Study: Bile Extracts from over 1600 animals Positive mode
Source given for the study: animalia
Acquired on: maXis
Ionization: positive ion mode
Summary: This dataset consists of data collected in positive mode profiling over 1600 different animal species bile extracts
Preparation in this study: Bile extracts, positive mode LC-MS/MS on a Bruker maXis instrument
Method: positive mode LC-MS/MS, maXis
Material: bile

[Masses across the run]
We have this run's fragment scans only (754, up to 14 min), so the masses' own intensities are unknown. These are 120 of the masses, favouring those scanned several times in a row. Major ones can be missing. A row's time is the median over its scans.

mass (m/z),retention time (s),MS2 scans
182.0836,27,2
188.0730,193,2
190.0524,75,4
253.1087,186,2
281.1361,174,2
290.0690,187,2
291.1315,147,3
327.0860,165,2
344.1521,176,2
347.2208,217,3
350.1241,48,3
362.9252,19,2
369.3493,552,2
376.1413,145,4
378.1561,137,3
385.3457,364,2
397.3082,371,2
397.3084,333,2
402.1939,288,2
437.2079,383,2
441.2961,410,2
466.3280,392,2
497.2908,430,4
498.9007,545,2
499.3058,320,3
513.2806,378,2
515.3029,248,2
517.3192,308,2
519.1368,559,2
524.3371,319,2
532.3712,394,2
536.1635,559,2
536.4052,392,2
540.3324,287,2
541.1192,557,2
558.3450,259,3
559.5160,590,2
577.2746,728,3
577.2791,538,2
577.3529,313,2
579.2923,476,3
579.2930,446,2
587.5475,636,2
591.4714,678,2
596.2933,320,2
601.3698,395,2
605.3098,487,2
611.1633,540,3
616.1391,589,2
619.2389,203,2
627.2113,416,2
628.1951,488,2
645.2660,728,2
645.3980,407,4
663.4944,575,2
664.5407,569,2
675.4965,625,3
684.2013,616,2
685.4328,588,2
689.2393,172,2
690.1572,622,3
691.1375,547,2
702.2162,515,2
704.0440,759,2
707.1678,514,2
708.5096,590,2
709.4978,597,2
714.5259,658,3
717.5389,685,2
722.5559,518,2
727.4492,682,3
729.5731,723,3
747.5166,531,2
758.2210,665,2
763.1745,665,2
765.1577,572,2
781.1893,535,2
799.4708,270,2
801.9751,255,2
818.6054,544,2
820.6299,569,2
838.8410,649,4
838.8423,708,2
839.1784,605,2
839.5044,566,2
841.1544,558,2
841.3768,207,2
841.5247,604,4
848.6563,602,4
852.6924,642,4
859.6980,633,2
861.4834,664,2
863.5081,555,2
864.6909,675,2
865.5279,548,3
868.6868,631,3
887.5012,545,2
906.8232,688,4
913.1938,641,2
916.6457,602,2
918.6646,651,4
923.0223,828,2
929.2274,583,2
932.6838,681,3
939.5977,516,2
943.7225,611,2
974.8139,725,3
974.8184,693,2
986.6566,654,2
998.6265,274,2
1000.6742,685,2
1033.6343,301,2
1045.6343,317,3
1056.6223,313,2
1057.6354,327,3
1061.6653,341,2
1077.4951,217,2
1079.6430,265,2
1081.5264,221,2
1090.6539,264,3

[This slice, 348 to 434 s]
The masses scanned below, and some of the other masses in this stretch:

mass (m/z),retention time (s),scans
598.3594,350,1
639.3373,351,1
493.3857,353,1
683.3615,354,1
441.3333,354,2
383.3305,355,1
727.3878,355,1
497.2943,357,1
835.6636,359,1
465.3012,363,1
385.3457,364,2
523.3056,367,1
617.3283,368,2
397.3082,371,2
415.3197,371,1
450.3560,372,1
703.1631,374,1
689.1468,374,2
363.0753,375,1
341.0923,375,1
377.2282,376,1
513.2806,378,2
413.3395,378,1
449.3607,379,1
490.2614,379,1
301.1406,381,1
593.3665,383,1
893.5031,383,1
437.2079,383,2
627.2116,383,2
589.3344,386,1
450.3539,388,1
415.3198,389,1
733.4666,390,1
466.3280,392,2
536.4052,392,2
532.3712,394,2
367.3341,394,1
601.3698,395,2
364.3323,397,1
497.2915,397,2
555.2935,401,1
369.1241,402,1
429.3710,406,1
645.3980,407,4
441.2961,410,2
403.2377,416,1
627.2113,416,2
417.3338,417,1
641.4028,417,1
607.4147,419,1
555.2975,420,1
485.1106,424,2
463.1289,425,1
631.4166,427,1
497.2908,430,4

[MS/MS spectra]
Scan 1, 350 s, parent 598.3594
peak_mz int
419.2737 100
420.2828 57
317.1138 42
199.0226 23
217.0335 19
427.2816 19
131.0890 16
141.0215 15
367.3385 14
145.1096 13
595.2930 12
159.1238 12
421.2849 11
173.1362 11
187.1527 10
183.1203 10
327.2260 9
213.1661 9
Ion formula probably C32H53O10+. The selected precursor is its M+1 isotope peak.

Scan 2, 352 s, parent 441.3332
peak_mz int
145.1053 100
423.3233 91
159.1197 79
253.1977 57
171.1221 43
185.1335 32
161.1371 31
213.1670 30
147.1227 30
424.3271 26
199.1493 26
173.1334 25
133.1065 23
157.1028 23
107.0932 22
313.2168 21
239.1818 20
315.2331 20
Ion formula probably C27H46NaO3+. May be an in-source fragment. Much of the strong signal is not assigned to this ion.

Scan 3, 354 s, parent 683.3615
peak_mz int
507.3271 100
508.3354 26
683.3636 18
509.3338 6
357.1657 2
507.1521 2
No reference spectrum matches. Tentative formulas, best first: C35H55O13+, score 0.15. Neutral losses: C6H8O6 to 507.3271.

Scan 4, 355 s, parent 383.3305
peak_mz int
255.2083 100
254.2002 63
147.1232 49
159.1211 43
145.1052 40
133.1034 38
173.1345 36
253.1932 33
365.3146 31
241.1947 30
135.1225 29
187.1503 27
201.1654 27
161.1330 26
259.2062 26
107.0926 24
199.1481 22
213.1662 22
Ion formula C27H43O+; adduct and structure open. Much of the strong signal is not assigned to this ion.

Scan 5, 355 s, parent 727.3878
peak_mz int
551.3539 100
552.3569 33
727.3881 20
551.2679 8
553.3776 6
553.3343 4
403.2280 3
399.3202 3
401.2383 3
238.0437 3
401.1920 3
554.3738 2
Ion C40H49F2N8O3+; neutral C40H48F2N8O3, RDBE 20; structure open.

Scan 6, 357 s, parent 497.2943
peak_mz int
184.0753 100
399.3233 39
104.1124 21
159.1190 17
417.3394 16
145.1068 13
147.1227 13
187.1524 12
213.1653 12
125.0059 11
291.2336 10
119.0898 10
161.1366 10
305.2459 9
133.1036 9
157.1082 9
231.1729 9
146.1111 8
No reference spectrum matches. No formula scored well. Neutral losses: SO3 to 417.3394. Low-mass fragments fit 147.1227 C5H15N4O+, 145.1068 C5H13N4O+.

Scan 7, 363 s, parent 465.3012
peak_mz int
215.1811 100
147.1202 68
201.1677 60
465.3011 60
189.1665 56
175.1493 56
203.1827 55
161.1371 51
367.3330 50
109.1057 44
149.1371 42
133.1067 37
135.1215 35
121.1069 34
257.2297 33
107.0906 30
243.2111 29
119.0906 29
Likely formula C27H48O6S ([M+H-2H2O]+, ion C27H45O4S+). Likely class: Steroids and steroid derivatives.
Chance of each structure:
CC(CCCC(C)C1CCC2C3C(O)CC4CC(O)CCC4(C)C3CCC12C)COS(=O)(=O)O as [M+H-2H2O]+ (in silico), p=0.10
CC(C)=CCCC(C)C1CCC2C3CC=C4CC(OS(=O)(=O)O)CCC4(C)C3CCC12C as [M+H]+, p=0.07
CC(C)C(CCC(C)C1CCC2C3C(O)CC4CC(O)CCC4(C)C3CCC12C)OS(=O)(=O)O as [M+H-2H2O]+, p=0.05
other, p=0.78

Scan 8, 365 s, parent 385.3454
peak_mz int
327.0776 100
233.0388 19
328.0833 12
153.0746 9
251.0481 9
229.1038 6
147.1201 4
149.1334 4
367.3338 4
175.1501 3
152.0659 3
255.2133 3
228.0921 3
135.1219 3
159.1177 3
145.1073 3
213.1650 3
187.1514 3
Ion formula C27H45O+; adduct and structure open. This scan alone may not settle the call. Much of the strong signal is not assigned to this ion.

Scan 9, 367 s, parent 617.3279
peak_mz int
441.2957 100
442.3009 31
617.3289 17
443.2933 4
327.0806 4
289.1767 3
Ion formula probably C27H54O13P+. This ion alone may not settle the call.

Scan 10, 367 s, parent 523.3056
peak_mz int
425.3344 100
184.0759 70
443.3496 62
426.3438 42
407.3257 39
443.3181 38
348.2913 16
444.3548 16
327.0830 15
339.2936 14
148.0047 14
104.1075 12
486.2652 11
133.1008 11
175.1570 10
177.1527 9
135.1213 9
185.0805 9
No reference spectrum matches. No formula scored well. Neutral losses: SO3 to 443.3496. Low-mass fragments fit 104.1075 C5H14NO+.

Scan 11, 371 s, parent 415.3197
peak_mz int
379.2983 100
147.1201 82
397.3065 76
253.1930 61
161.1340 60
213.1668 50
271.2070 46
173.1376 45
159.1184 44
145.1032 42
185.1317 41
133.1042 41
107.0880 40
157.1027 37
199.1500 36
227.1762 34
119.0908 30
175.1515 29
Ion formula C27H43O3+; adduct and structure open. Much of the strong signal is not assigned to this ion.

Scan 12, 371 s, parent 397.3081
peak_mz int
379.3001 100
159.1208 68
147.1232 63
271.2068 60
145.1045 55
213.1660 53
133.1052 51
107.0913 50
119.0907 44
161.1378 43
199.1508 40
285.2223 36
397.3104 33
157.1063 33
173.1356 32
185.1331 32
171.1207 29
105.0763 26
Ion formula probably C27H41O2+. Much of the strong signal is not assigned to this ion.

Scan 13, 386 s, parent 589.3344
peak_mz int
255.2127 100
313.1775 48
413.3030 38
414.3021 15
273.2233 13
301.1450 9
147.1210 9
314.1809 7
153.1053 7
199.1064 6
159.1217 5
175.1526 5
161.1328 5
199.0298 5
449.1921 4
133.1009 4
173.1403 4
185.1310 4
Ion formula probably C33H49O9+.

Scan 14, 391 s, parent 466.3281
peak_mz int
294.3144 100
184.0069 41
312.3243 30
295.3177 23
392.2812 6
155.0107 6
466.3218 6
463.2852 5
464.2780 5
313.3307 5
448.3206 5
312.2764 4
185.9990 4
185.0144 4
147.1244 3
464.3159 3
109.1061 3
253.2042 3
Likely formula C23H48NO6P ([M+H]+, ion C23H49NO6P+). Likely class: Glycerophospholipids.
Chance of each structure for C23H48NO6P [M+H]+:
CCCCCCCCC=CCCCCCCCCNCCOP(=O)(O)OCC(O)CO (in silico), p=0.09
other, p=0.91

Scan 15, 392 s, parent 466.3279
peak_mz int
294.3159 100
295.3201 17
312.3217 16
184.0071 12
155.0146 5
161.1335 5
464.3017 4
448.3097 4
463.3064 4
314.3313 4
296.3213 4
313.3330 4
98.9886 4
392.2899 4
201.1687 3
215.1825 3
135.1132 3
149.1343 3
Likely formula C23H48NO6P ([M+H]+, ion C23H49NO6P+). Likely class: Glycerophospholipids.
Chance of each structure for C23H48NO6P [M+H]+:
CCCCCCCCC=CCCCCCCCCNCCOP(=O)(O)OCC(O)CO (in silico), p=0.09
other, p=0.91

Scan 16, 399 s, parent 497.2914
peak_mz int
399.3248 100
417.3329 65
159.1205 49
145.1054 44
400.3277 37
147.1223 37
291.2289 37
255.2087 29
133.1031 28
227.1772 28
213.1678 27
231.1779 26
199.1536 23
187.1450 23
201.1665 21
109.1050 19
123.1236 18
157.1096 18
Ion formula C27H45O6S+; adduct and structure open. Likely class: Steroids and steroid derivatives.

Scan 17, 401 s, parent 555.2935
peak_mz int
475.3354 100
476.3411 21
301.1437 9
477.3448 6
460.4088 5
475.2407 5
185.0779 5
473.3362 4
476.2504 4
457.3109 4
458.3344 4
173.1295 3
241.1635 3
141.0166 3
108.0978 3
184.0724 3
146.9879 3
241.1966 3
Likely formula C27H48O8S ([M+Na]+, ion C27H48NaO8S+). Likely class: Steroids and steroid derivatives.

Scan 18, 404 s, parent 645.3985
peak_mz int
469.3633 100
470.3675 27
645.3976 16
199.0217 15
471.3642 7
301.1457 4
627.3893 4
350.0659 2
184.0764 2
Likely formula C35H58O9 ([M+Na]+, ion C35H58NaO9+).

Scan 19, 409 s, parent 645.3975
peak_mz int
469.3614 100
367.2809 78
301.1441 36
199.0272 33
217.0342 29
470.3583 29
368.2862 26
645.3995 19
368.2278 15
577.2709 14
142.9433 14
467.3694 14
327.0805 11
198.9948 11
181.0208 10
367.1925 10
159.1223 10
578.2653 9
Likely formula C35H58O9 ([M+Na]+, ion C35H58NaO9+). This scan alone may not settle the call.

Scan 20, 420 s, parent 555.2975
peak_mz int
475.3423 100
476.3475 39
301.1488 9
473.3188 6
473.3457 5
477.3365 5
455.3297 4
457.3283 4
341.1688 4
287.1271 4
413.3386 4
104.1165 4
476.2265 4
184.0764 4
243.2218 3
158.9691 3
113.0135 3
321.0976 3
Likely formula C27H48O8S ([M+Na]+, ion C27H48NaO8S+). Likely class: Steroids and steroid derivatives.

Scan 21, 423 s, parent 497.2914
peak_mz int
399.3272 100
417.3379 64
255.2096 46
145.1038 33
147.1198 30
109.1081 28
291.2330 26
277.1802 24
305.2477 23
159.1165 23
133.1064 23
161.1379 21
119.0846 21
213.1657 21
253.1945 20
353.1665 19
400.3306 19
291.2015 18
Ion formula C27H45O6S+; adduct and structure open. Likely class: Steroids and steroid derivatives.

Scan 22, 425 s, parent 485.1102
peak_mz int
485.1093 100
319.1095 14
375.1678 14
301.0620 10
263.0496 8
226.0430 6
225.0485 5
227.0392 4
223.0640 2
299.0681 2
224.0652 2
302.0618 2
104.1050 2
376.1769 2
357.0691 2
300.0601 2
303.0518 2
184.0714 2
Ion formula C23H21F3N2NaO3S+; adduct and structure open. This ion alone may not settle the call.

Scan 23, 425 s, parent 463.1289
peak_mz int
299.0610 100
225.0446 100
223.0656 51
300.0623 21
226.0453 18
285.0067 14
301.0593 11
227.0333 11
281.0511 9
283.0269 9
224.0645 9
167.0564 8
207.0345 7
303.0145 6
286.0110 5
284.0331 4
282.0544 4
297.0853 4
Reads as siloxane background ion.

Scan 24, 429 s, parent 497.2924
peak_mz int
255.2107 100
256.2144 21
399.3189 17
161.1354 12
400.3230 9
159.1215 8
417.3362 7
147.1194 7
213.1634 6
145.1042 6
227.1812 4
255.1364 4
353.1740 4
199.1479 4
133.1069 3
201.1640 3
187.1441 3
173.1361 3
[M+H-2H2O]+ of C27H48O8S; a weak lead is 5b-Cyprinol sulfate, CC(CCCC(CO)COS(=O)(=O)O)C1CCC2C3C(O)CC4CC(O)CCC4(C)C3CC(O)C12C or something close to it. Likely class: Steroids and steroid derivatives. This scan alone may not settle the call.
Chance of each structure for C27H48O8S [M+H-2H2O]+:
5b-Cyprinol sulfate, CC(CCCC(CO)COS(=O)(=O)O)C1CCC2C3C(O)CC4CC(O)CCC4(C)C3CC(O)C12C, p=0.20
other, p=0.80

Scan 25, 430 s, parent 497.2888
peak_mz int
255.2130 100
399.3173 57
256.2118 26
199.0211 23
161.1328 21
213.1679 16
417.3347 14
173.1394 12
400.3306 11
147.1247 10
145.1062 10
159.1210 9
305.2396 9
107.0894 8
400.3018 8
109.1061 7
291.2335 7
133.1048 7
[M+H-2H2O]+ of C27H48O8S; a weak lead is 5b-Cyprinol sulfate, CC(CCCC(CO)COS(=O)(=O)O)C1CCC2C3C(O)CC4CC(O)CCC4(C)C3CC(O)C12C or something close to it. Likely class: Steroids and steroid derivatives. This scan alone may not settle the call.
Chance of each structure for C27H48O8S [M+H-2H2O]+:
5b-Cyprinol sulfate, CC(CCCC(CO)COS(=O)(=O)O)C1CCC2C3C(O)CC4CC(O)CCC4(C)C3CC(O)C12C, p=0.20
other, p=0.80

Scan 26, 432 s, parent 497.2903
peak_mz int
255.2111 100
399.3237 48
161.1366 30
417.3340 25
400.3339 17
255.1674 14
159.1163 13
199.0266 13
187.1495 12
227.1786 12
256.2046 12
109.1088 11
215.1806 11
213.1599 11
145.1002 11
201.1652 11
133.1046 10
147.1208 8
Ion formula probably C27H45O6S+. Likely class: Steroids and steroid derivatives.

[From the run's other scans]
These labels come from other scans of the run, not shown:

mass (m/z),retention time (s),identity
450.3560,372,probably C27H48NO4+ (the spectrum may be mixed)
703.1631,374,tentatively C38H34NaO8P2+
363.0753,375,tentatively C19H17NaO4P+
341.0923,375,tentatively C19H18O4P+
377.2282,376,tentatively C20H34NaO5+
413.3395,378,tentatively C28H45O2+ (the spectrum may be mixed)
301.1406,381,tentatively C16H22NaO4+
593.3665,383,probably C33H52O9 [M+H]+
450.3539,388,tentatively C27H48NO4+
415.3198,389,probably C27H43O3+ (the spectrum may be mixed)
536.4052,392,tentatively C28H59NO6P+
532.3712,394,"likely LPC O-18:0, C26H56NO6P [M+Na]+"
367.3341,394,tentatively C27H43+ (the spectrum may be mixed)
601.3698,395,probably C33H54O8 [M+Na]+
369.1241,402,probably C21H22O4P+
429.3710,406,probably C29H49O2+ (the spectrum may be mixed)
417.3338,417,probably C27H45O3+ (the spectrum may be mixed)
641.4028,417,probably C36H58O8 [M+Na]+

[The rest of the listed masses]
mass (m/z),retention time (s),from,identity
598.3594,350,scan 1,perhaps an isotope peak of C32H53O10+
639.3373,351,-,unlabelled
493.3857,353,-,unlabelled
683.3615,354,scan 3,unlabelled
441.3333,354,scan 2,tentatively C27H46NaO3+ (the spectrum may be mixed)
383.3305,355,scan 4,probably C27H43O+ (the spectrum may be mixed)
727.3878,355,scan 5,C40H49F2N8O3+
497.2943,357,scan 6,unlabelled
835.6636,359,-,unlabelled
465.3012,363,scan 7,probably C27H48O6S [M+H-2H2O]+
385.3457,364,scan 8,probably C27H45O+ (the spectrum may be mixed)
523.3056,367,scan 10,unlabelled
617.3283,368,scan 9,tentatively C27H54O13P+
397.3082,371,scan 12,tentatively C27H41O2+ (the spectrum may be mixed)
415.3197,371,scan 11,probably C27H43O3+ (the spectrum may be mixed)
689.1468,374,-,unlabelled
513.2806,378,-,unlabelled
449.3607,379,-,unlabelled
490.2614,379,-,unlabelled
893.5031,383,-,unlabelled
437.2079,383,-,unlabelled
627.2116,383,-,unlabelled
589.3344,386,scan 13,tentatively C33H49O9+
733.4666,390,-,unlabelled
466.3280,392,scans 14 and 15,probably C23H48NO6P [M+H]+
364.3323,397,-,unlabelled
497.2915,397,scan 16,C27H45O6S+
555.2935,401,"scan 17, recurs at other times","probably C27H48O8S [M+Na]+ (perhaps background, or a peak's tail)"
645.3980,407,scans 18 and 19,probably C35H58O9 [M+Na]+
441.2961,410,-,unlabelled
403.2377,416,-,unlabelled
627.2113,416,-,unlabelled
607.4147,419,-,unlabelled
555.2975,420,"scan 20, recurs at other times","probably C27H48O8S [M+Na]+ (perhaps background, or a peak's tail)"
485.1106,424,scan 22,probably C23H21F3N2NaO3S+
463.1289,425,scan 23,probably a siloxane background ion
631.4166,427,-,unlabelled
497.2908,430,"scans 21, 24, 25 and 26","tentatively 5b-Cyprinol sulfate or an isomer, C27H48O8S [M+H-2H2O]+"